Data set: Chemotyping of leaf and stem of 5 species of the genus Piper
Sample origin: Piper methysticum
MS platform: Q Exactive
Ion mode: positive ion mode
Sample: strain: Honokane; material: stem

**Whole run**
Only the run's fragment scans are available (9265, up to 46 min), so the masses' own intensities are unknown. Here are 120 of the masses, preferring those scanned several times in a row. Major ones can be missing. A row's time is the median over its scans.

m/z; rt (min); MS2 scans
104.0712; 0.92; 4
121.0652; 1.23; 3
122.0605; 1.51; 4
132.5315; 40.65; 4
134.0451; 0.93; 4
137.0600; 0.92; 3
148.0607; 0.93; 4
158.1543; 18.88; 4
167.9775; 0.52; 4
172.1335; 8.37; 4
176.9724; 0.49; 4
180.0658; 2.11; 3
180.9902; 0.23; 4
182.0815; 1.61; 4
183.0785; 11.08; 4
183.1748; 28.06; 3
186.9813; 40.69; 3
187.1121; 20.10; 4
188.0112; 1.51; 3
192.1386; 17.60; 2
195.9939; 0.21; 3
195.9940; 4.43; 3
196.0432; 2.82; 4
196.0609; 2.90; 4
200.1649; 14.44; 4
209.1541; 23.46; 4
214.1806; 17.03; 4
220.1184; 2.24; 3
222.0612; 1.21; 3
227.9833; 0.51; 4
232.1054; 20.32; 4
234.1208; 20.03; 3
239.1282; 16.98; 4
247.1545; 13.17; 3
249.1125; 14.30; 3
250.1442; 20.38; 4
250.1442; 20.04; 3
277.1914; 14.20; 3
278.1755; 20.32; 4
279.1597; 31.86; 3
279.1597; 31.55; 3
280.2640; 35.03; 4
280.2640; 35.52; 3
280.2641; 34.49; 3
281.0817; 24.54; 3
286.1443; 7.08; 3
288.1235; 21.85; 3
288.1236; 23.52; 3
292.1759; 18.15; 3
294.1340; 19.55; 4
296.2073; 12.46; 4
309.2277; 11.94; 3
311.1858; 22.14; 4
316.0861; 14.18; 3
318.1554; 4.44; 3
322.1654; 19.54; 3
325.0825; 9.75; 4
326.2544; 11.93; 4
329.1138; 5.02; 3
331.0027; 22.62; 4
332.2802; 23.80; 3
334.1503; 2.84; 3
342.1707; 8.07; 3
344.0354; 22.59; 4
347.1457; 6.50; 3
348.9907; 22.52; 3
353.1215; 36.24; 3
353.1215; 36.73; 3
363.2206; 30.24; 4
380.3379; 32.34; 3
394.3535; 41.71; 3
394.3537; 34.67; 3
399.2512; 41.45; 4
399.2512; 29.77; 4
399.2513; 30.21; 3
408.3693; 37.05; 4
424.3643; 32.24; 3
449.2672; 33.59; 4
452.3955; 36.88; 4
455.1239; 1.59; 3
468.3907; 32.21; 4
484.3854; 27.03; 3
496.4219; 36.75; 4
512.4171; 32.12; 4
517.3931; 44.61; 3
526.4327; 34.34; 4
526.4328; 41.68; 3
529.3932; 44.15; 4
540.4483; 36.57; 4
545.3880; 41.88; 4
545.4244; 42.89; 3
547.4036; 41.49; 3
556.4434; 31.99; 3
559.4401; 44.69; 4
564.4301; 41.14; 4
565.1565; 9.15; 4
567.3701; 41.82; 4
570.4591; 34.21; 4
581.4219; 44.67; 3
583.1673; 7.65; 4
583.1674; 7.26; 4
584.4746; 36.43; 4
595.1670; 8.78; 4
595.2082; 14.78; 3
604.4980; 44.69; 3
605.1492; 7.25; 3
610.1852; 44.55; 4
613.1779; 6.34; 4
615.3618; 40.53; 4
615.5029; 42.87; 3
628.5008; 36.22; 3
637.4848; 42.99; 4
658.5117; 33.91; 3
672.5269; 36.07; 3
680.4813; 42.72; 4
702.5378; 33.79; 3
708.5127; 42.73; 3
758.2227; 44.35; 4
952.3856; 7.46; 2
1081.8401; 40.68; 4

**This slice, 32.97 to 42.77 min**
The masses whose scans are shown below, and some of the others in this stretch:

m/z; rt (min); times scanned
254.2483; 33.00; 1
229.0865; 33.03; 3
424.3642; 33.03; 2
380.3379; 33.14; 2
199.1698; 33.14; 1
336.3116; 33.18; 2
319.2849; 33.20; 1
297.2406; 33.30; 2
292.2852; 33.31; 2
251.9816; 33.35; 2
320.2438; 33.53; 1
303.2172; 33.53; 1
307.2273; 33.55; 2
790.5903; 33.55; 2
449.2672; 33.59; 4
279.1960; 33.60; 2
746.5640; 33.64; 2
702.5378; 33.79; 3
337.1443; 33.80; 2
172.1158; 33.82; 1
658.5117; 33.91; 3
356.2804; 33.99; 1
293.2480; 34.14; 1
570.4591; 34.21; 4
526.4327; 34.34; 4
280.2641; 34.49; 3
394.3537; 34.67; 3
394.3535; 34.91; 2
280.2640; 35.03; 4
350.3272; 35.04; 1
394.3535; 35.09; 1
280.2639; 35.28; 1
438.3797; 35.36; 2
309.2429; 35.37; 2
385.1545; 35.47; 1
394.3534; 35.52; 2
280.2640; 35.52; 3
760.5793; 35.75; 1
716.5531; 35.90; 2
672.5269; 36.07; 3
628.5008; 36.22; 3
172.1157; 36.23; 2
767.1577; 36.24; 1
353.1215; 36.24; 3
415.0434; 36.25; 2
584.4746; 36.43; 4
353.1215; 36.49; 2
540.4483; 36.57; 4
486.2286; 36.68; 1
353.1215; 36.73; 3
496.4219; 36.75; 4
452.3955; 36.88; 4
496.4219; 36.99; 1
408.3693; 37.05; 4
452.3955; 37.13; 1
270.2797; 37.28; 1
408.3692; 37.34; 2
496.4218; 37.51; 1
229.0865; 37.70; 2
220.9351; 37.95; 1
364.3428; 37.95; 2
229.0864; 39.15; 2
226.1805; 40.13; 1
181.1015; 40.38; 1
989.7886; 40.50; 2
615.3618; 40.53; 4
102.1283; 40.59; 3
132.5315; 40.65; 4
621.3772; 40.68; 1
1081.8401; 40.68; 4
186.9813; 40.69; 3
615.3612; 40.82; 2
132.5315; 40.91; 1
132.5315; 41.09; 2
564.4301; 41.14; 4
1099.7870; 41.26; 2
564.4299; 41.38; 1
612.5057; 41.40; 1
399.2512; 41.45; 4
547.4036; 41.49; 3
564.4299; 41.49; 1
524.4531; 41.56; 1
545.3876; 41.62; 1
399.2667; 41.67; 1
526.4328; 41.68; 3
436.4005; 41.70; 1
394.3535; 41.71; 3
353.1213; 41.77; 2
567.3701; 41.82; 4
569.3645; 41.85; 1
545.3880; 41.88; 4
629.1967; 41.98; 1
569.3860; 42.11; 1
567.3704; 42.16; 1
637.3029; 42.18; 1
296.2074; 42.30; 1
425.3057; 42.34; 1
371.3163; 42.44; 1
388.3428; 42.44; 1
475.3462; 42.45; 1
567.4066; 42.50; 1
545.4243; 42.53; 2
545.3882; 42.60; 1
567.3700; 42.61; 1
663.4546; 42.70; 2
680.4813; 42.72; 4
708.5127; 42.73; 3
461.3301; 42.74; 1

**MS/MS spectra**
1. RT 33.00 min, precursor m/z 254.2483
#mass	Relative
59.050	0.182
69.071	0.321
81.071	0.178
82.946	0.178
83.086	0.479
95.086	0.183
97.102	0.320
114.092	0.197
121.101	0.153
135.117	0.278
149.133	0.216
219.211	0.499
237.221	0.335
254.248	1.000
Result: Composition C16H32NO+; not identified further.
Peak assignments:
254.248: C16H32NO+ precursor
237.221: C16H29O+ loss of NH3
219.211: C16H27+ loss of H2O + NH3
135.117: C10H15+
121.101: C9H13+
114.092: C6H12NO+
97.102: C7H13+
95.086: C7H11+
83.086: C6H11+
81.071: C6H9+
69.071: C5H9+
59.050: C3H7O+

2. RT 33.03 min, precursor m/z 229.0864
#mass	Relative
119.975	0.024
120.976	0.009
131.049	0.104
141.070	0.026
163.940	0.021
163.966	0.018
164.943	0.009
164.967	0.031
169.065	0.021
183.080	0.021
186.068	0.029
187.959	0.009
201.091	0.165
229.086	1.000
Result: Tentatively Desmethoxyyangonin, COc1cc(C=Cc2ccccc2)oc(=O)c1 (C14H12O3, [M+H]+). Likely class: Kavalactones.
Candidates for C14H12O3 [M+H]+, with the chance of each:
Desmethoxyyangonin, COc1cc(C=Cc2ccccc2)oc(=O)c1: 55%
something else: 45%
Peak assignments:
229.086: C14H13O3+ precursor
201.091: C13H13O2+ loss of CO
186.068: C12H10O2+•
183.080: C13H11O+ loss of CH2O2
169.065: C12H9O+ loss of C2H4O2
141.070: C11H9+ loss of C3H4O3
131.049: C9H7O+ loss of C5H6O2

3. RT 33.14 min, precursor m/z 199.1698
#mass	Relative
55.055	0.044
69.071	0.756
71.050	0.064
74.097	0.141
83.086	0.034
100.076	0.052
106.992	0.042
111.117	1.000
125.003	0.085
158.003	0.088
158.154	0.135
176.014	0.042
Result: Composition C12H23O2+; not identified further.
Peak assignments:
111.117: C8H15+ loss of C4H8O2
71.050: C4H7O+
69.071: C5H9+
55.055: C4H7+

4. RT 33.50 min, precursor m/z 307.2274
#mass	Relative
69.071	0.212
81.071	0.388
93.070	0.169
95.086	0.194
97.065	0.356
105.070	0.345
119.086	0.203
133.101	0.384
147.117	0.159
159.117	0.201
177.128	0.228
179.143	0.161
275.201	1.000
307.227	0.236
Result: Composition C19H31O3+; not identified further.
Peak assignments:
307.227: C19H31O3+ precursor
275.201: C18H27O2+ loss of CH4O
179.143: C12H19O+
177.128: C12H17O+
159.117: C12H15+
147.117: C11H15+
133.101: C10H13+
119.086: C9H11+
105.070: C8H9+
97.065: C6H9O+
95.086: C7H11+
93.070: C7H9+
81.071: C6H9+
69.071: C5H9+

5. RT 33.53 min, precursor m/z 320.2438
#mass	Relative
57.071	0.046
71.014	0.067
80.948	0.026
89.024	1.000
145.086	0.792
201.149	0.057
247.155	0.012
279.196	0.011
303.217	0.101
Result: Tentatively dibutyl 2-butoxybutanedioate, CCCCOC(=O)CC(OCCCC)C(=O)OCCCC (C16H30O5, [M+NH4]+).
Candidates for C16H30O5 [M+NH4]+, with the chance of each:
dibutyl 2-butoxybutanedioate, CCCCOC(=O)CC(OCCCC)C(=O)OCCCC: 54%
bis(2-methylpropyl) 2-(2-methylpropoxy)butanedioate, CC(C)COC(=O)CC(OCC(C)C)C(=O)OCC(C)C: 15%
bis(2-methylpropyl) 2-butoxybutanedioate, CCCCOC(CC(=O)OCC(C)C)C(=O)OCC(C)C: 4%
something else: 27%
Peak assignments:
303.217: C16H31O5+ loss of NH3
201.149: C11H21O3+
145.086: C7H13O3+
89.024: C3H5O3+
71.014: C3H3O2+
57.071: C4H9+

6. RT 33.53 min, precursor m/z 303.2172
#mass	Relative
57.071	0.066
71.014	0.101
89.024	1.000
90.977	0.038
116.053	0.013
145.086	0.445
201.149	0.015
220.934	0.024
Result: Appears at about the same time as scan 5, and together they fit one molecule, C16H30O5, as [M+NH4]+ there and [M+H]+ here. Tentatively dibutyl 2-butoxybutanedioate, CCCCOC(=O)CC(OCCCC)C(=O)OCCCC (C16H30O5, [M+H]+).
Candidates for C16H30O5 [M+H]+, with the chance of each:
dibutyl 2-butoxybutanedioate, CCCCOC(=O)CC(OCCCC)C(=O)OCCCC: 60%
bis(2-methylpropyl) 2-(2-methylpropoxy)butanedioate, CC(C)COC(=O)CC(OCC(C)C)C(=O)OCC(C)C: 9%
something else: 31%
Peak assignments:
145.086: C7H13O3+
89.024: C3H5O3+
71.014: C3H3O2+
57.071: C4H9+

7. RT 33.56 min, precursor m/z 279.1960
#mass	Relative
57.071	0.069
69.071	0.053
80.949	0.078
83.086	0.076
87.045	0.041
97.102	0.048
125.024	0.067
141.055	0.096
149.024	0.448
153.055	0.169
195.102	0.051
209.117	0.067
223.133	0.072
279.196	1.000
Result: Composition C17H27O3+; not identified further.
Peak assignments:
279.196: C17H27O3+ precursor
223.133: C13H19O3+ loss of C4H8
209.117: C12H17O3+ loss of C5H10
195.102: C11H15O3+ loss of C6H12
153.055: C8H9O3+
141.055: C7H9O3+
125.024: C6H5O3+
97.102: C7H13+
87.045: C4H7O2+
83.086: C6H11+
69.071: C5H9+
57.071: C4H9+

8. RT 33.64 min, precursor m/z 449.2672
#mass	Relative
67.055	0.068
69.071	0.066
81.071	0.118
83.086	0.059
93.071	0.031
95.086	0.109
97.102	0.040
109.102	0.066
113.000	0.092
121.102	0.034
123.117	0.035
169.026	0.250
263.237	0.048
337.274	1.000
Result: Likely formula C22H41O7P ([M+H]+, ion C22H42O7P+). Likely class: Glycerophospholipids.
Candidates for C22H41O7P [M+H]+, with the chance of each:
CCCCCC=CCC=CCCCCCCCC(=O)OCC(O)COP(=O)(O)OC: 44%
CCCCCC=CCC=CCCCCCCCC(=O)OC(CO)COP(=O)(O)OC (in silico): 5%
something else: 51%
Peak assignments:
337.274: C21H37O3+
263.237: C18H31O+
169.026: C4H10O5P+
113.000: CH6O4P+
109.102: C8H13+
95.086: C7H11+
83.086: C6H11+
81.071: C6H9+
69.071: C5H9+
67.055: C5H7+

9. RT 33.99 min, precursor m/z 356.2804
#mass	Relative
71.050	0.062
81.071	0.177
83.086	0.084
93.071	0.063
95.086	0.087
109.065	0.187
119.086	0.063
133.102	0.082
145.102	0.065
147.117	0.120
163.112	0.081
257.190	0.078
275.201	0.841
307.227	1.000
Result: Likely formula C20H34O4 ([M+NH4]+, ion C20H38NO4+).
Peak assignments:
307.227: C19H31O3+
275.201: C18H27O2+
257.190: C18H25O+
163.112: C11H15O+
147.117: C11H15+
145.102: C11H13+
133.102: C10H13+
119.086: C9H11+
109.065: C7H9O+
95.086: C7H11+
93.071: C7H9+
83.086: C6H11+
81.071: C6H9+
71.050: C4H7O+

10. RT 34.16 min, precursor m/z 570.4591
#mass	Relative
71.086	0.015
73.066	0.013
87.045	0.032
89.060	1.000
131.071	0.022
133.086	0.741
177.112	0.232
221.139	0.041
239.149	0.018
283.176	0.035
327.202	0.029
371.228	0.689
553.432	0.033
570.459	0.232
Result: Likely formula C29H60O9 ([M+NH4]+, ion C29H64NO9+). Likely class: Organooxygen compounds.
Candidates for C29H60O9 [M+NH4]+, with the chance of each:
CCCCCCCCCCCC(C)OCCOCCOCCOCCOCCOCCOCCOCCO: 26%
CCCCCCCCCCCCCOCCOCCOCCOCCOCCOCCOCCOCCO: 14%
CCCCCCCCCCC(CC)OCCOCCOCCOCCOCCOCCOCCOCCO (in silico): 4%
CCCCCCC(CCCCCC)OCCOCCOCCOCCOCCOCCOCCOCCO (in silico): 3%
something else: 53%
Peak assignments:
570.459: C29H64NO9+ precursor
371.228: C16H35O9+
221.139: C10H21O5+
177.112: C8H17O4+
133.086: C6H13O3+
89.060: C4H9O2+

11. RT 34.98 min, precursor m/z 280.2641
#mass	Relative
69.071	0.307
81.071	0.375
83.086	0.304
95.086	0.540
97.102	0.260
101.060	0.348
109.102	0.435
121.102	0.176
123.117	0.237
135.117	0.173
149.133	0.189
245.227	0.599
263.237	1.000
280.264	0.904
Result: Likely formula C18H33NO ([M+H]+, ion C18H34NO+).
Peak assignments:
280.264: C18H34NO+ precursor
263.237: C18H31O+ loss of NH3
245.227: C18H29+ loss of H2O + NH3
149.133: C11H17+
135.117: C10H15+
123.117: C9H15+
121.102: C9H13+
109.102: C8H13+
97.102: C7H13+
95.086: C7H11+
83.086: C6H11+
81.071: C6H9+
69.071: C5H9+

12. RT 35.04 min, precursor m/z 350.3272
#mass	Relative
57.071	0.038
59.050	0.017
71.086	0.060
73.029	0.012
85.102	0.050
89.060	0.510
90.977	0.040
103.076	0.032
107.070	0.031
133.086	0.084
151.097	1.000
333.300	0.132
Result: Tentatively 2-[2-(2-tridecoxyethoxy)ethoxy]ethanol, CCCCCCCCCCCCCOCCOCCOCCO or a related isomer (C19H40O4, [M+NH4]+). Likely class: Organooxygen compounds.
Candidates for C19H40O4 [M+NH4]+, with the chance of each:
2-[2-(2-tridecoxyethoxy)ethoxy]ethanol, CCCCCCCCCCCCCOCCOCCOCCO: 31%
2-[2-(2-tridecan-2-yloxyethoxy)ethoxy]ethanol, CCCCCCCCCCCC(C)OCCOCCOCCO: 9%
something else: 60%
Peak assignments:
333.300: C19H41O4+ loss of NH3
151.097: C6H15O4+
85.102: C6H13+
71.086: C5H11+

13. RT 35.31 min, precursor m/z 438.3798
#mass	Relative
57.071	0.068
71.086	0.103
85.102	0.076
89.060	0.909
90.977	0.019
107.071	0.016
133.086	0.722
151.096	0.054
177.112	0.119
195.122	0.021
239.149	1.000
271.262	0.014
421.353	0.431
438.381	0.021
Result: Likely formula C23H48O6 ([M+NH4]+, ion C23H52NO6+). Likely class: Organooxygen compounds.
Peak assignments:
438.381: C23H52NO6+ precursor
421.353: C23H49O6+ loss of NH3
239.149: C10H23O6+
151.096: C6H15O4+
85.102: C6H13+
71.086: C5H11+
57.071: C4H9+

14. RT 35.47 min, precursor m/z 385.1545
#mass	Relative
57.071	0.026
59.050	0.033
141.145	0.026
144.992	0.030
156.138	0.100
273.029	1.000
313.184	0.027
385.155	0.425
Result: Likely 2-Ethylhexyl diphenyl phosphate, CCCCC(CC)COP(=O)(Oc1ccccc1)Oc1ccccc1 or a close isomer (C20H27O4P, [M+Na]+).
Candidates for C20H27O4P [M+Na]+, with the chance of each:
2-Ethylhexyl diphenyl phosphate, CCCCC(CC)COP(=O)(Oc1ccccc1)Oc1ccccc1: 30%
something else: 70%
Peak assignments:
385.155: C20H27NaO4P+ precursor
273.029: C12H11NaO4P+

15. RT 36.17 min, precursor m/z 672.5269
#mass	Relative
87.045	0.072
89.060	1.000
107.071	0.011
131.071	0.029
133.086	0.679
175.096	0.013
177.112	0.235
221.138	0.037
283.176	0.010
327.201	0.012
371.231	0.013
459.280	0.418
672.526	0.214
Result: Likely formula C34H70O11 ([M+NH4]+, ion C34H74NO11+). Likely class: Organooxygen compounds.
Candidates for C34H70O11 [M+NH4]+, with the chance of each:
CCCCCCCCCCCCCCOCCOCCOCCOCCOCCOCCOCCOCCOCCOCCO: 28%
CCCCCCCCCCCCC(C)OCCOCCOCCOCCOCCOCCOCCOCCOCCOCCO (in silico): 5%
something else: 67%
Peak assignments:
672.526: C34H74NO11+ precursor
459.280: C20H43O11+
177.112: C8H17O4+
133.086: C6H13O3+
89.060: C4H9O2+
87.045: C4H7O2+

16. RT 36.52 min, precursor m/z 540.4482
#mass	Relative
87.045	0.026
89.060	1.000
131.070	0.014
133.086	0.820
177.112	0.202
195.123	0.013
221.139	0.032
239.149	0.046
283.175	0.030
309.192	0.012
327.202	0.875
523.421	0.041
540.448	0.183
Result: Likely formula C28H58O8 ([M+NH4]+, ion C28H62NO8+). Likely class: Organooxygen compounds.
Candidates for C28H58O8 [M+NH4]+, with the chance of each:
CCCCCCCCCCCCCCOCCOCCOCCOCCOCCOCCOCCO: 59%
something else: 41%
Peak assignments:
540.448: C28H62NO8+ precursor
523.421: C28H59O8+ loss of NH3
327.202: C14H31O8+
239.149: C10H23O6+

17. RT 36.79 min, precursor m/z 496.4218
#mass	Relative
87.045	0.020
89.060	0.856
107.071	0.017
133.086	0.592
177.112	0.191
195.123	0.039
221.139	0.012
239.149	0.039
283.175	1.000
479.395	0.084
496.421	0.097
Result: Likely formula C26H54O7 ([M+NH4]+, ion C26H58NO7+). Likely class: Organooxygen compounds.
Peak assignments:
496.421: C26H58NO7+ precursor
479.395: C26H55O7+ loss of NH3
283.175: C12H27O7+

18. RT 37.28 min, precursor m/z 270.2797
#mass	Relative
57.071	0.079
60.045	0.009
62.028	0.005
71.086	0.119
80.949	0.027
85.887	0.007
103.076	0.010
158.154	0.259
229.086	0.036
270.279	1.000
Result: Likely formula C17H35NO ([M+H]+, ion C17H36NO+).
Candidates for C17H35NO [M+H]+, with the chance of each:
N,N-bis(2-ethylhexyl)formamide, CCCCC(CC)CN(C=O)CC(CC)CCCC: 28%
N,N-dioctylformamide, CCCCCCCCN(C=O)CCCCCCCC: 6%
N-octylnonanamide, CCCCCCCCNC(=O)CCCCCCCC: 4%
something else: 62%
Peak assignments:
270.279: C17H36NO+ precursor
158.154: C9H20NO+
71.086: C5H11+
57.071: C4H9+

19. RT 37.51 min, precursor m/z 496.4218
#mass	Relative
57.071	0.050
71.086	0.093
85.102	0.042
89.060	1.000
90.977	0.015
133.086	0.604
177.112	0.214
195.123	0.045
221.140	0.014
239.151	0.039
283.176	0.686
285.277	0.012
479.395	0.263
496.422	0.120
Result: Likely formula C26H54O7 ([M+NH4]+, ion C26H58NO7+). Likely class: Organooxygen compounds.
Peak assignments:
496.422: C26H58NO7+ precursor
479.395: C26H55O7+ loss of NH3
283.176: C12H27O7+
195.123: C8H19O5+
85.102: C6H13+
71.086: C5H11+
57.071: C4H9+

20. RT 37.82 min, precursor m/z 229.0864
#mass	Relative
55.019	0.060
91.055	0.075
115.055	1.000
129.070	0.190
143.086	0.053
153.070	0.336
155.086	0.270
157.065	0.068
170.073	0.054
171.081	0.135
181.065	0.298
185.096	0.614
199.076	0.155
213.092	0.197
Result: Composition C14H13O3+; not identified further.
Peak assignments:
199.076: C13H11O2+ loss of CH2O
185.096: C13H13O+ loss of CO2
181.065: C13H9O+ loss of CH4O2
171.081: C12H11O+ loss of C2H2O2
157.065: C11H9O+ loss of C3H4O2
155.086: C12H11+ loss of C2H2O3
153.070: C12H9+ loss of C2H4O3
143.086: C11H11+ loss of C3H2O3
129.070: C10H9+
115.055: C9H7+
91.055: C7H7+
55.019: C3H3O+

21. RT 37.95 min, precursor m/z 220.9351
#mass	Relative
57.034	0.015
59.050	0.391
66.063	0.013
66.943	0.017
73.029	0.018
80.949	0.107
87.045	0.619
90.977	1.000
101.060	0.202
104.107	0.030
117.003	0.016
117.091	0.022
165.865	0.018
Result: Unknown.

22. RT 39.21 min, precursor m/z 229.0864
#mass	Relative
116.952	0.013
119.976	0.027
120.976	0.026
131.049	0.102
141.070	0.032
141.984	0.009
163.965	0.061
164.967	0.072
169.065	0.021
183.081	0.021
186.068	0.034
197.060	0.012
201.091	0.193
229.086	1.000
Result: Tentatively Desmethoxyyangonin, COc1cc(C=Cc2ccccc2)oc(=O)c1 (C14H12O3, [M+H]+). Likely class: Kavalactones.
Candidates for C14H12O3 [M+H]+, with the chance of each:
Desmethoxyyangonin, COc1cc(C=Cc2ccccc2)oc(=O)c1: 54%
something else: 46%
Peak assignments:
229.086: C14H13O3+ precursor
201.091: C13H13O2+ loss of CO
197.060: C13H9O2+ loss of CH4O
186.068: C12H10O2+•
183.081: C13H11O+ loss of CH2O2
169.065: C12H9O+ loss of C2H4O2
141.070: C11H9+ loss of C3H4O3
131.049: C9H7O+ loss of C5H6O2

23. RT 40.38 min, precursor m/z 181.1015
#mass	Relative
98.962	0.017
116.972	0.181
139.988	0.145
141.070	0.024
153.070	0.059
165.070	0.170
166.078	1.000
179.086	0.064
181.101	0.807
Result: Composition C14H13+; not identified further.
Peak assignments:
181.101: C14H13+ precursor
166.078: C13H10+•
165.070: C13H9+ loss of CH4
153.070: C12H9+ loss of C2H4

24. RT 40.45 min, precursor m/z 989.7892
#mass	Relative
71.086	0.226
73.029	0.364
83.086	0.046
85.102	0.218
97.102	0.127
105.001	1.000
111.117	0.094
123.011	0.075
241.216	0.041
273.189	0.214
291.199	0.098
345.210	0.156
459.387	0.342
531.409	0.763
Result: Fragments with one fitting formula: 111.117 C8H15+, 97.102 C7H13+, 85.102 C6H13+.

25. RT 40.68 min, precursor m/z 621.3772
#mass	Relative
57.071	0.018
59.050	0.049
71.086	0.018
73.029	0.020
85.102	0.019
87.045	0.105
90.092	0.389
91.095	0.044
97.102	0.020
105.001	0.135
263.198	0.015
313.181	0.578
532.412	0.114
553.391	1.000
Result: Fragments with one fitting formula: 90.092 C4H12NO+, 87.045 C4H7O2+.

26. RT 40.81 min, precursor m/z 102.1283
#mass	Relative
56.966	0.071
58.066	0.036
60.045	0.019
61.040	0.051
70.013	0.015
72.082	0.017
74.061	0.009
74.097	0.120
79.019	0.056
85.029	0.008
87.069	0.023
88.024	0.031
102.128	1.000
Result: Likely Triethylamine, CCN(CC)CC (C6H15N, [M+H]+).

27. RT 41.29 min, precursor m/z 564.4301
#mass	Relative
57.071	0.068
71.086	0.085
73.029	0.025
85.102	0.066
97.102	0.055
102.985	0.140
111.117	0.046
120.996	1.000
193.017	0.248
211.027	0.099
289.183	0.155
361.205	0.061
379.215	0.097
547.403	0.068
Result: Composition C30H62NO6S+; not identified further. Likely class: Carboxylic acids and derivatives.
Peak assignments:
547.403: C30H59O6S+ loss of NH3
379.215: C18H35O6S+
289.183: C15H29O3S+
211.027: C6H11O6S+
193.017: C6H9O5S+
120.996: C3H5O3S+
111.117: C8H15+
102.985: C3H3O2S+
97.102: C7H13+
85.102: C6H13+
71.086: C5H11+
57.071: C4H9+

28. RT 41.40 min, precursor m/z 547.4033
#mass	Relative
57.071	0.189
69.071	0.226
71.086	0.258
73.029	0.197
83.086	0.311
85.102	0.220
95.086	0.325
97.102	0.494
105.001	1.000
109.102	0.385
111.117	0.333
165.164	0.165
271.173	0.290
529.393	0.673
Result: Likely formula C30H58O6S ([M+H]+, ion C30H59O6S+).
Candidates for C30H58O6S [M+H]+, with the chance of each:
CCCCCCCCCCC(O)COC(=O)CCSCCC(=O)OCC(O)CCCCCCCCCC (in silico): 8%
O=C(CCSCCC(=O)OCCCCCCCCCCCCO)OCCCCCCCCCCCCO (in silico): 3%
something else: 89%
Peak assignments:
529.393: C30H57O5S+ loss of H2O
271.173: C15H27O2S+
165.164: C12H21+
111.117: C8H15+
109.102: C8H13+
105.001: C3H5O2S+
97.102: C7H13+
95.086: C7H11+
85.102: C6H13+
83.086: C6H11+
73.029: C3H5O2+
71.086: C5H11+
69.071: C5H9+
57.071: C4H9+

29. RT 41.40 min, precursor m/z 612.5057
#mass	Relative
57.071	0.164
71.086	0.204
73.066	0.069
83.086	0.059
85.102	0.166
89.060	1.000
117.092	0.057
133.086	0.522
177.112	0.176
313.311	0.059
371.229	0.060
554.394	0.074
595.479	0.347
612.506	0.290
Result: Likely formula C32H66O9 ([M+NH4]+, ion C32H70NO9+). Likely class: Organooxygen compounds.
Candidates for C32H66O9 [M+NH4]+, with the chance of each:
CCCCCCCCCCCCCCCCOCCOCCOCCOCCOCCOCCOCCOCCO: 49%
something else: 51%
Peak assignments:
612.506: C32H70NO9+ precursor
595.479: C32H67O9+ loss of NH3
371.229: C16H35O9+
313.311: C20H41O2+
117.092: C6H13O2+
85.102: C6H13+
83.086: C6H11+
73.066: C4H9O+
71.086: C5H11+
57.071: C4H9+

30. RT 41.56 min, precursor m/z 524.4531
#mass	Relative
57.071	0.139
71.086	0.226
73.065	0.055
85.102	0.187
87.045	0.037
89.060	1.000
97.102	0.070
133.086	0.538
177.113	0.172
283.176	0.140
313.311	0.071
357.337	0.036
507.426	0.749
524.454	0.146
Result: Likely formula C28H58O7 ([M+NH4]+, ion C28H62NO7+). Likely class: Organooxygen compounds.
Candidates for C28H58O7 [M+NH4]+, with the chance of each:
CCCCCCCCCCCCCCCCOCCOCCOCCOCCOCCOCCO: 49%
something else: 51%
Peak assignments:
524.454: C28H62NO7+ precursor
507.426: C28H59O7+ loss of NH3
283.176: C12H27O7+
97.102: C7H13+
85.102: C6H13+
73.065: C4H9O+
71.086: C5H11+
57.071: C4H9+

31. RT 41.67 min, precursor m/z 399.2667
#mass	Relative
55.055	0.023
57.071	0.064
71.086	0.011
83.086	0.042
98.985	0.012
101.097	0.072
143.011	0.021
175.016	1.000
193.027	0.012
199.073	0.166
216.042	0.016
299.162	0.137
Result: Likely formula C22H39O4P ([M+H]+, ion C22H40O4P+). Likely class: Organic phosphoric acids and derivatives.
Candidates for C22H39O4P [M+H]+, with the chance of each:
bis(2-ethylhexyl) phenyl phosphate, CCCCC(CC)COP(=O)(OCC(CC)CCCC)Oc1ccccc1: 19%
bis(6-methylheptyl) phenyl phosphate, CC(C)CCCCCOP(=O)(OCCCCCC(C)C)Oc1ccccc1: 17%
dioctyl phenyl phosphate, CCCCCCCCOP(=O)(OCCCCCCCC)Oc1ccccc1: 10%
hexadecyl phenyl hydrogen phosphate, CCCCCCCCCCCCCCCCOP(=O)(O)Oc1ccccc1: 4%
phenyl bis(2,4,4-trimethylpentan-2-yl) phosphate, CC(C)(C)CC(C)(C)OP(=O)(Oc1ccccc1)OC(C)(C)CC(C)(C)C: 3%
something else: 47%
Peak assignments:
175.016: C6H8O4P+
101.097: C6H13O+
83.086: C6H11+
57.071: C4H9+

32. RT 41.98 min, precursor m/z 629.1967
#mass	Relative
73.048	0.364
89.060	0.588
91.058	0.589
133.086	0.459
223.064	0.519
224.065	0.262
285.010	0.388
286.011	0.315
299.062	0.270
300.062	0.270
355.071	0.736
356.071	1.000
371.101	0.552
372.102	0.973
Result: Fragments with one fitting formula: 133.086 C6H13O3+, 89.060 C4H9O2+. Commonly read as 133.086 (polyethylene glycol unit), 89.060 (polyethylene glycol unit), though other structures fit.

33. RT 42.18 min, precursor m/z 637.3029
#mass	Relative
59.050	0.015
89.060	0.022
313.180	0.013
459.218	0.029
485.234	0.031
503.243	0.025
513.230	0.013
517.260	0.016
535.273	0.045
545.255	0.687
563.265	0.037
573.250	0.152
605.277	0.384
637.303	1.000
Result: Likely formula C37H40N4O6 ([M+H]+, ion C37H41N4O6+). Likely class: Tetrapyrroles and derivatives.
Candidates for C37H40N4O6 [M+H]+, with the chance of each:
C=Cc1c(C)c2cc3nc(c(CC(=O)OC)c4nc(cc5[nH]c(cc1[nH]2)c(C)c5CC)C(C)=C4C(=O)OC)C(=CCC(=O)OC)C3C: 26%
C=Cc1c(C)c2cc3nc(c(CCC(=O)OC)c4nc(cc5[nH]c(cc1[nH]2)c(C)c5CC)C(C)=C4C(=O)OC)C(CCC(=O)O)=C3C: 3%
something else: 71%
Peak assignments:
637.303: C37H41N4O6+ precursor
605.277: C36H37N4O5+ loss of CH4O
573.250: C35H33N4O4+
563.265: C34H35N4O4+ loss of C3H6O2
545.255: C34H33N4O3+ loss of C3H8O3

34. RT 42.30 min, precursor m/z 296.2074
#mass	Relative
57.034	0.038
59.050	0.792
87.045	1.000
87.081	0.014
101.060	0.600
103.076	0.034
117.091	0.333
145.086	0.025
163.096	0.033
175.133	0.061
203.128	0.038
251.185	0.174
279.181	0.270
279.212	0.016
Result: Likely formula C13H26O6 ([M+NH4]+, ion C13H30NO6+).
Candidates for C13H26O6 [M+NH4]+, with the chance of each:
CC(O)COC(C)COC(C)COC(C)COC=O (in silico): 9%
O=COCCCOCCCOCCCOCCCO (in silico): 3%
CC(COC(C)COC(C)COC(C)CO)OC=O (in silico): 3%
something else: 85%
Peak assignments:
279.181: C13H27O6+ loss of NH3
251.185: C12H27O5+ loss of CH3NO
175.133: C9H19O3+
117.091: C6H13O2+
101.060: C5H9O2+
87.045: C4H7O2+
59.050: C3H7O+

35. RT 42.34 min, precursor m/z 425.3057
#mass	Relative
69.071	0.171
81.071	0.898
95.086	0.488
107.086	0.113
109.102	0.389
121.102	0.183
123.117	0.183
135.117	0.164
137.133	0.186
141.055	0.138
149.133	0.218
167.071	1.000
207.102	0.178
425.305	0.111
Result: Composition C28H41O3+; not identified further. Likely class: Prenol lipids.
Candidates for C28H40O3 [M+H]+, with the chance of each:
COC1=CC(=O)C(C)=C(CC=C(C)CCC=C(C)CCC=C(C)CCC=C(C)C)C1=O: 26%
something else: 74%
Peak assignments:
425.305: C28H41O3+ precursor
207.102: C12H15O3+
167.071: C9H11O3+
149.133: C11H17+
141.055: C7H9O3+
137.133: C10H17+
135.117: C10H15+
123.117: C9H15+
121.102: C9H13+
109.102: C8H13+
107.086: C8H11+
95.086: C7H11+
81.071: C6H9+
69.071: C5H9+

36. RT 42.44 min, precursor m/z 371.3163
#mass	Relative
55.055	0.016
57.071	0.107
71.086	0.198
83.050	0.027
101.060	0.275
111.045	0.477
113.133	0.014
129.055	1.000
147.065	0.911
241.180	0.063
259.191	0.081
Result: [M+H]+ of Di(2-ethylhexyl) adipate (C22H42O4); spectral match. CCCCC(CC)COC(=O)CCCCC(=O)OCC(CC)CCCC. (Fatty Acyls).
Peak assignments:
259.191: C14H27O4+ (piece *OC(=O)CCCCC(=O)OCC(CC)CCCC)
241.180: C14H25O3+ (piece *C(=O)CCCCC(=O)OCC(CC)CCCC)
147.065: C6H11O4+
129.055: C6H9O3+
111.045: C6H7O2+
101.060: C5H9O2+
71.086: C5H11+
57.071: C4H9+ (piece *CCCC)
55.055: C4H7+

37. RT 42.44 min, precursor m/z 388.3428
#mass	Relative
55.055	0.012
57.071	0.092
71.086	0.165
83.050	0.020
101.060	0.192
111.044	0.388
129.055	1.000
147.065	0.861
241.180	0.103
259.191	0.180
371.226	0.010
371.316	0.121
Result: Appears at about the same time as scan 36, and together they fit one molecule, C22H42O4, as [M+H]+ there and [M+NH4]+ here. That would make the ion C22H46NO4+.
Peak assignments:
371.316: C22H43O4+ loss of NH3
259.191: C14H27O4+
147.065: C6H11O4+
129.055: C6H9O3+
111.044: C6H7O2+
101.060: C5H9O2+
71.086: C5H11+
57.071: C4H9+

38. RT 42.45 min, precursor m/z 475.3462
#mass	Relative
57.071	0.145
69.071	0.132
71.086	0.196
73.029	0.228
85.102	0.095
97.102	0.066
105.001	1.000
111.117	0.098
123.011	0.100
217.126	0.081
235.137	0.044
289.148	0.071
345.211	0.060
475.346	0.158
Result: Level 3: related to the [M+H]+ ion of a known compound, CCCCCCCCCCCCOC(=O)CCSCCC(=O)OCCCCCCC(O)CCCCC, with -C4H8 (-56.0626 Da). Formula C26H50O5S, [M+H]+. Treat the relationship as a lead only.
Peak assignments:
475.346: C26H51O5S+ precursor
345.211: C18H33O4S+
289.148: C14H25O4S+
235.137: C11H23O3S+
217.126: C11H21O2S+
123.011: C3H7O3S+
111.117: C8H15+
105.001: C3H5O2S+
97.102: C7H13+
85.102: C6H13+
73.029: C3H5O2+
71.086: C5H11+
69.071: C5H9+
57.071: C4H9+

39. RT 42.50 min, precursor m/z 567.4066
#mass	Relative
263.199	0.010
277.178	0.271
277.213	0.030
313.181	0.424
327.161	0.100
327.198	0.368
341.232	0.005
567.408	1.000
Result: Likely formula C31H60O5S ([M+Na]+, ion C31H60NaO5S+). Likely class: Carboxylic acids and derivatives. Another ion of the same compound would help confirm this.
Peak assignments:
567.408: C31H60NaO5S+ precursor
327.198: C16H32NaO3S+
327.161: C15H28NaO4S+
313.181: C15H30NaO3S+
277.213: C16H30NaO2+
277.178: C15H26NaO3+

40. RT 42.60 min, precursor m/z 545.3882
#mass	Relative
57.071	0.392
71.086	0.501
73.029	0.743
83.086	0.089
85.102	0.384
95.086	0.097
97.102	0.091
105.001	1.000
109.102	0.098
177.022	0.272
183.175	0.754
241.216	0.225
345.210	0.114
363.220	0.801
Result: Likely formula C30H56O6S ([M+H]+, ion C30H57O6S+). Likely class: Carboxylic acids and derivatives.
Peak assignments:
363.220: C18H35O5S+
345.210: C18H33O4S+
241.216: C15H29O2+
183.175: C12H23O+
177.022: C6H9O4S+
109.102: C8H13+
105.001: C3H5O2S+
97.102: C7H13+
95.086: C7H11+
85.102: C6H13+
83.086: C6H11+
73.029: C3H5O2+
71.086: C5H11+
57.071: C4H9+

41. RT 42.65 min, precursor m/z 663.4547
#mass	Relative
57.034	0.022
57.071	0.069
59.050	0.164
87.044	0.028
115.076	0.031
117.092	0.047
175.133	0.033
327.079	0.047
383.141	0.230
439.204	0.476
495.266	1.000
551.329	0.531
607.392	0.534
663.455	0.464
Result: Neutral formula C42H63O4P ([M+H]+); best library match Tris(2,4-di-tert-butylphenyl)phosphate, SMILES CC(C)(C)c1ccc(OP(=O)(Oc2ccc(C(C)(C)C)cc2C(C)(C)C)Oc2ccc(C(C)(C)C)cc2C(C)(C)C)c(C(C)(C)C)c1. Compound class: Organic acids and derivatives > Organic phosphoric acids and derivatives.
Peak assignments:
663.455: C42H64O4P+ precursor
607.392: C38H56O4P+ loss of C4H8
551.329: C34H48O4P+
495.266: C30H40O4P+
439.204: C26H32O4P+
383.141: C22H24O4P+

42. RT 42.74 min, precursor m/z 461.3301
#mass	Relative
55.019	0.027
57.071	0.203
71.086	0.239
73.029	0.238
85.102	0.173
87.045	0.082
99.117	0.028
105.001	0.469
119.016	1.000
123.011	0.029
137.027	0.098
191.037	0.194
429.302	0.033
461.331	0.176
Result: Likely formula C25H48O5S ([M+H]+, ion C25H49O5S+).
Candidates for C25H48O5S [M+H]+, with the chance of each:
CCCCCCCCCCCCCCCCCCOC(=O)CCS(=O)CCC(=O)OC (in silico): 19%
something else: 81%
Peak assignments:
461.331: C25H49O5S+ precursor
191.037: C7H11O4S+
137.027: C4H9O3S+
119.016: C4H7O2S+
105.001: C3H5O2S+
87.045: C4H7O2+
85.102: C6H13+
73.029: C3H5O2+
71.086: C5H11+
57.071: C4H9+

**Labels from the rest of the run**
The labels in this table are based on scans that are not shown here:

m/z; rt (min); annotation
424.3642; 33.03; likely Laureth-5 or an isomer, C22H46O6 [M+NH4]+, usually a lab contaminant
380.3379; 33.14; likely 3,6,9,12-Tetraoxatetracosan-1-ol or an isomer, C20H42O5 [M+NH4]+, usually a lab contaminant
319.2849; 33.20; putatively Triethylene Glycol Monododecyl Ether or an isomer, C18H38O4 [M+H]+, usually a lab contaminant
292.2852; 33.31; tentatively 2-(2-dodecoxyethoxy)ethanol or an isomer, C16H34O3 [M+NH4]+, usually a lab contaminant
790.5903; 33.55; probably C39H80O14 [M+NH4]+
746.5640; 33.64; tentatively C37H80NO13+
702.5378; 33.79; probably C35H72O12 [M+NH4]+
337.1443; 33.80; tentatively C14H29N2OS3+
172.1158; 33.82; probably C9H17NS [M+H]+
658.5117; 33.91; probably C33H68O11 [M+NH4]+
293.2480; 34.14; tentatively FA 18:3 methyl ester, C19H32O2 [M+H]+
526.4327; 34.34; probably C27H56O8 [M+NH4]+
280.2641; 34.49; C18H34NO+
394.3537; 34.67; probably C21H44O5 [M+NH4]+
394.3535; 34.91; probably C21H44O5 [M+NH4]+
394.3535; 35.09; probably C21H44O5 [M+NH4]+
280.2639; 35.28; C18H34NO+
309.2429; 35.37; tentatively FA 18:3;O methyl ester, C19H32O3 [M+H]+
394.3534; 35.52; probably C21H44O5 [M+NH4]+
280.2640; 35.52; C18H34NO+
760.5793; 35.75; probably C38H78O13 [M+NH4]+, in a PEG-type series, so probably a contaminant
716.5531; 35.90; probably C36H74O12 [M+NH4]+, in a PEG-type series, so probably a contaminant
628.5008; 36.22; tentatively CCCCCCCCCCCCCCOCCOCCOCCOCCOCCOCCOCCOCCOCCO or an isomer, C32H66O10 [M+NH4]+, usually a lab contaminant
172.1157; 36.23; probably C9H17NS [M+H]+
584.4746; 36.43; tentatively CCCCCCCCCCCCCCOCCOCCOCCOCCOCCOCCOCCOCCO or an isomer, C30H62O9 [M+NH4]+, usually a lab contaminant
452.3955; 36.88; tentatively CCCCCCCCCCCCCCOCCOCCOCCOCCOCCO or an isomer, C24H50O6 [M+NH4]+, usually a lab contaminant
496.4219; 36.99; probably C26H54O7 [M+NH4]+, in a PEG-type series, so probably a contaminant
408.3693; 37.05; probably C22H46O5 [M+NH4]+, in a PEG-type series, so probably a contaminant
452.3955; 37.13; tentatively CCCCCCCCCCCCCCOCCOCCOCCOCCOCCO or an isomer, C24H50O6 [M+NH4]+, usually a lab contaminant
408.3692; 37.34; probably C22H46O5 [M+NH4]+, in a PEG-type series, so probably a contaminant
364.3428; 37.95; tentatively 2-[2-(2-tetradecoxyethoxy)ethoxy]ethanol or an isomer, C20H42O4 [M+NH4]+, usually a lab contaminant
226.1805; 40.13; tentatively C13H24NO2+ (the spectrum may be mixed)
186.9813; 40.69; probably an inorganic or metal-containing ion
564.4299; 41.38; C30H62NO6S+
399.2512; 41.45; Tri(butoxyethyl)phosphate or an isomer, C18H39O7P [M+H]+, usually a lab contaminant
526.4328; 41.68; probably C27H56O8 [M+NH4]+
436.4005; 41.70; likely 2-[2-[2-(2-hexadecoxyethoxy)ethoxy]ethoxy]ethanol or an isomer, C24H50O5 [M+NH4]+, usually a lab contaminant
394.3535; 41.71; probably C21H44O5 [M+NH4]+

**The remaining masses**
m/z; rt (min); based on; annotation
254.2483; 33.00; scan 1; C16H32NO+
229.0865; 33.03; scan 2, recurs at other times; tentatively Desmethoxyyangonin, C14H12O3 [M+H]+ (perhaps background, or a peak's tail)
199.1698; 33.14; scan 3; C12H23O2+
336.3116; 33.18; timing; probably [M+NH4]+ of the molecule that gives 319.2849 (putatively Triethylene Glycol Monododecyl Ether or an isomer), usually a lab contaminant
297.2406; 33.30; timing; probably [M+Na]+ of the molecule that gives 292.2852 (tentatively 2-(2-dodecoxyethoxy)ethanol or an isomer), usually a lab contaminant
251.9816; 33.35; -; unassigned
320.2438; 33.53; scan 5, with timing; probably [M+NH4]+ of the molecule that gives 303.2172 (tentatively dibutyl 2-butoxybutanedioate), usually a lab contaminant
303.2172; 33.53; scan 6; tentatively dibutyl 2-butoxybutanedioate, C16H30O5 [M+H]+, usually a lab contaminant
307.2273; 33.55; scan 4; C19H31O3+
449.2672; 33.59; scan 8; probably C22H41O7P [M+H]+
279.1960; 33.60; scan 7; C17H27O3+
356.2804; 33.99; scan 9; probably C20H34O4 [M+NH4]+
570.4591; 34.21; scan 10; probably C29H60O9 [M+NH4]+
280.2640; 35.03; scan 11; probably C18H33NO [M+H]+
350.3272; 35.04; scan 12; tentatively 2-[2-(2-tridecoxyethoxy)ethoxy]ethanol or an isomer, C19H40O4 [M+NH4]+, usually a lab contaminant
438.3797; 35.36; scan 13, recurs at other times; probably C23H48O6 [M+NH4]+ (perhaps background, or a peak's tail)
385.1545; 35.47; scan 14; likely 2-Ethylhexyl diphenyl phosphate or an isomer, C20H27O4P [M+Na]+, usually a lab contaminant
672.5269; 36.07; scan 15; probably C34H70O11 [M+NH4]+, in a PEG-type series, so probably a contaminant
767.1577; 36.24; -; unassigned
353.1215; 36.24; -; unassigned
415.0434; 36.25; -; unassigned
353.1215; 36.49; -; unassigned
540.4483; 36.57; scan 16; probably C28H58O8 [M+NH4]+, in a PEG-type series, so probably a contaminant
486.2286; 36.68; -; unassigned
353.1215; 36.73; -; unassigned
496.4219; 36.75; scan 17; probably C26H54O7 [M+NH4]+, in a PEG-type series, so probably a contaminant
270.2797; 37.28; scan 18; probably C17H35NO [M+H]+
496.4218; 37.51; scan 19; probably C26H54O7 [M+NH4]+, in a PEG-type series, so probably a contaminant
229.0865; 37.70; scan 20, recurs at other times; C14H13O3+ (perhaps background, or a peak's tail)
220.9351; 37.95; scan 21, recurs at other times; unassigned (perhaps background, or a peak's tail)
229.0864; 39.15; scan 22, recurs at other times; tentatively Desmethoxyyangonin, C14H12O3 [M+H]+ (perhaps background, or a peak's tail)
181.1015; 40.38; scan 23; C14H13+
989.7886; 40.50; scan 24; unassigned
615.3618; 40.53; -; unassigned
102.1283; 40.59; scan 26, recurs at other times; likely Triethylamine, C6H15N [M+H]+, usually a lab contaminant (perhaps background, or a peak's tail)
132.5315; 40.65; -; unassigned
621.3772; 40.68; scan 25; unassigned
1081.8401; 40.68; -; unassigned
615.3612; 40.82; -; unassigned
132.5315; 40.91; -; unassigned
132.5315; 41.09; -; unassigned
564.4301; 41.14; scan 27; C30H62NO6S+
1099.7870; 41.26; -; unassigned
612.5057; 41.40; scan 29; probably C32H66O9 [M+NH4]+
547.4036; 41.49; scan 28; probably C30H58O6S [M+H]+
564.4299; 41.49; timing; probably [M+NH4]+ of the molecule that gives 547.4036 (C30H58O6S)
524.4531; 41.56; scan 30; probably C28H58O7 [M+NH4]+
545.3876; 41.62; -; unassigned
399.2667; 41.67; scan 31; probably C22H39O4P [M+H]+
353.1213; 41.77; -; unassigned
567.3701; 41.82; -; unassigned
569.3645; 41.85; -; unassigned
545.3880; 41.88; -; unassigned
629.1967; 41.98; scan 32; unassigned
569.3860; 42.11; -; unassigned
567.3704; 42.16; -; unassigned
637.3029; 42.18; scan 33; probably C37H40N4O6 [M+H]+
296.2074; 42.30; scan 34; probably C13H26O6 [M+NH4]+
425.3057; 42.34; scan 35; C28H41O3+
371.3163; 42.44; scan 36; putatively Di(2-ethylhexyl) adipate, C22H42O4 [M+H]+, usually a lab contaminant
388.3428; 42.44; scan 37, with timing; probably [M+NH4]+ of the molecule that gives 371.3163 (putatively Di(2-ethylhexyl) adipate), usually a lab contaminant
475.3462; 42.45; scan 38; probably C26H50O5S [M+H]+
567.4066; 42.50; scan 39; probably C31H60O5S [M+Na]+
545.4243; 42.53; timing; probably [M+H]+ of the molecule that gives 567.4066 (C31H60O5S)
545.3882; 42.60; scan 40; probably C30H56O6S [M+H]+
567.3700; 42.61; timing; probably [M+Na]+ of the molecule that gives 545.3882 (C30H56O6S)
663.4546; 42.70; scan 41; putatively Tris(2,4-di-tert-butylphenyl)phosphate, C42H63O4P [M+H]+, usually a lab contaminant
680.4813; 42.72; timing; probably [M+NH4]+ of the molecule that gives 663.4546 (putatively Tris(2,4-di-tert-butylphenyl)phosphate), usually a lab contaminant
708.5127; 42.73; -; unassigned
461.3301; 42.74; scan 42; probably C25H48O5S [M+H]+

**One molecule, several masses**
- At 33.20 min, 2 masses probably come from one molecule, putatively Triethylene Glycol Monododecyl Ether or an isomer (C18H38O4), usually a lab contaminant: 319.2849 [M+H]+ and 336.3116 [M+NH4]+.
- At 33.31 min, 2 masses probably come from one molecule, tentatively 2-(2-dodecoxyethoxy)ethanol or an isomer (C16H34O3), usually a lab contaminant: 292.2852 [M+NH4]+ and 297.2406 [M+Na]+.
- At 33.53 min, 2 masses probably come from one molecule, tentatively dibutyl 2-butoxybutanedioate (C16H30O5), usually a lab contaminant: 303.2172 [M+H]+ and 320.2438 [M+NH4]+.
- At 41.49 min, 2 masses probably come from one molecule, C30H58O6S: 547.4036 [M+H]+ and 564.4299 [M+NH4]+.
- At 42.44 min, 2 masses probably come from one molecule, putatively Di(2-ethylhexyl) adipate (C22H42O4), usually a lab contaminant: 371.3163 [M+H]+ and 388.3428 [M+NH4]+.
- At 42.50 min, 2 masses probably come from one molecule, C31H60O5S: 567.4066 [M+Na]+ and 545.4243 [M+H]+.
- At 42.60 min, 2 masses probably come from one molecule, C30H56O6S: 545.3882 [M+H]+ and 567.3700 [M+Na]+.
- At 42.70 min, 2 masses probably come from one molecule, putatively Tris(2,4-di-tert-butylphenyl)phosphate (C42H63O4P), usually a lab contaminant: 663.4546 [M+H]+ and 680.4813 [M+NH4]+.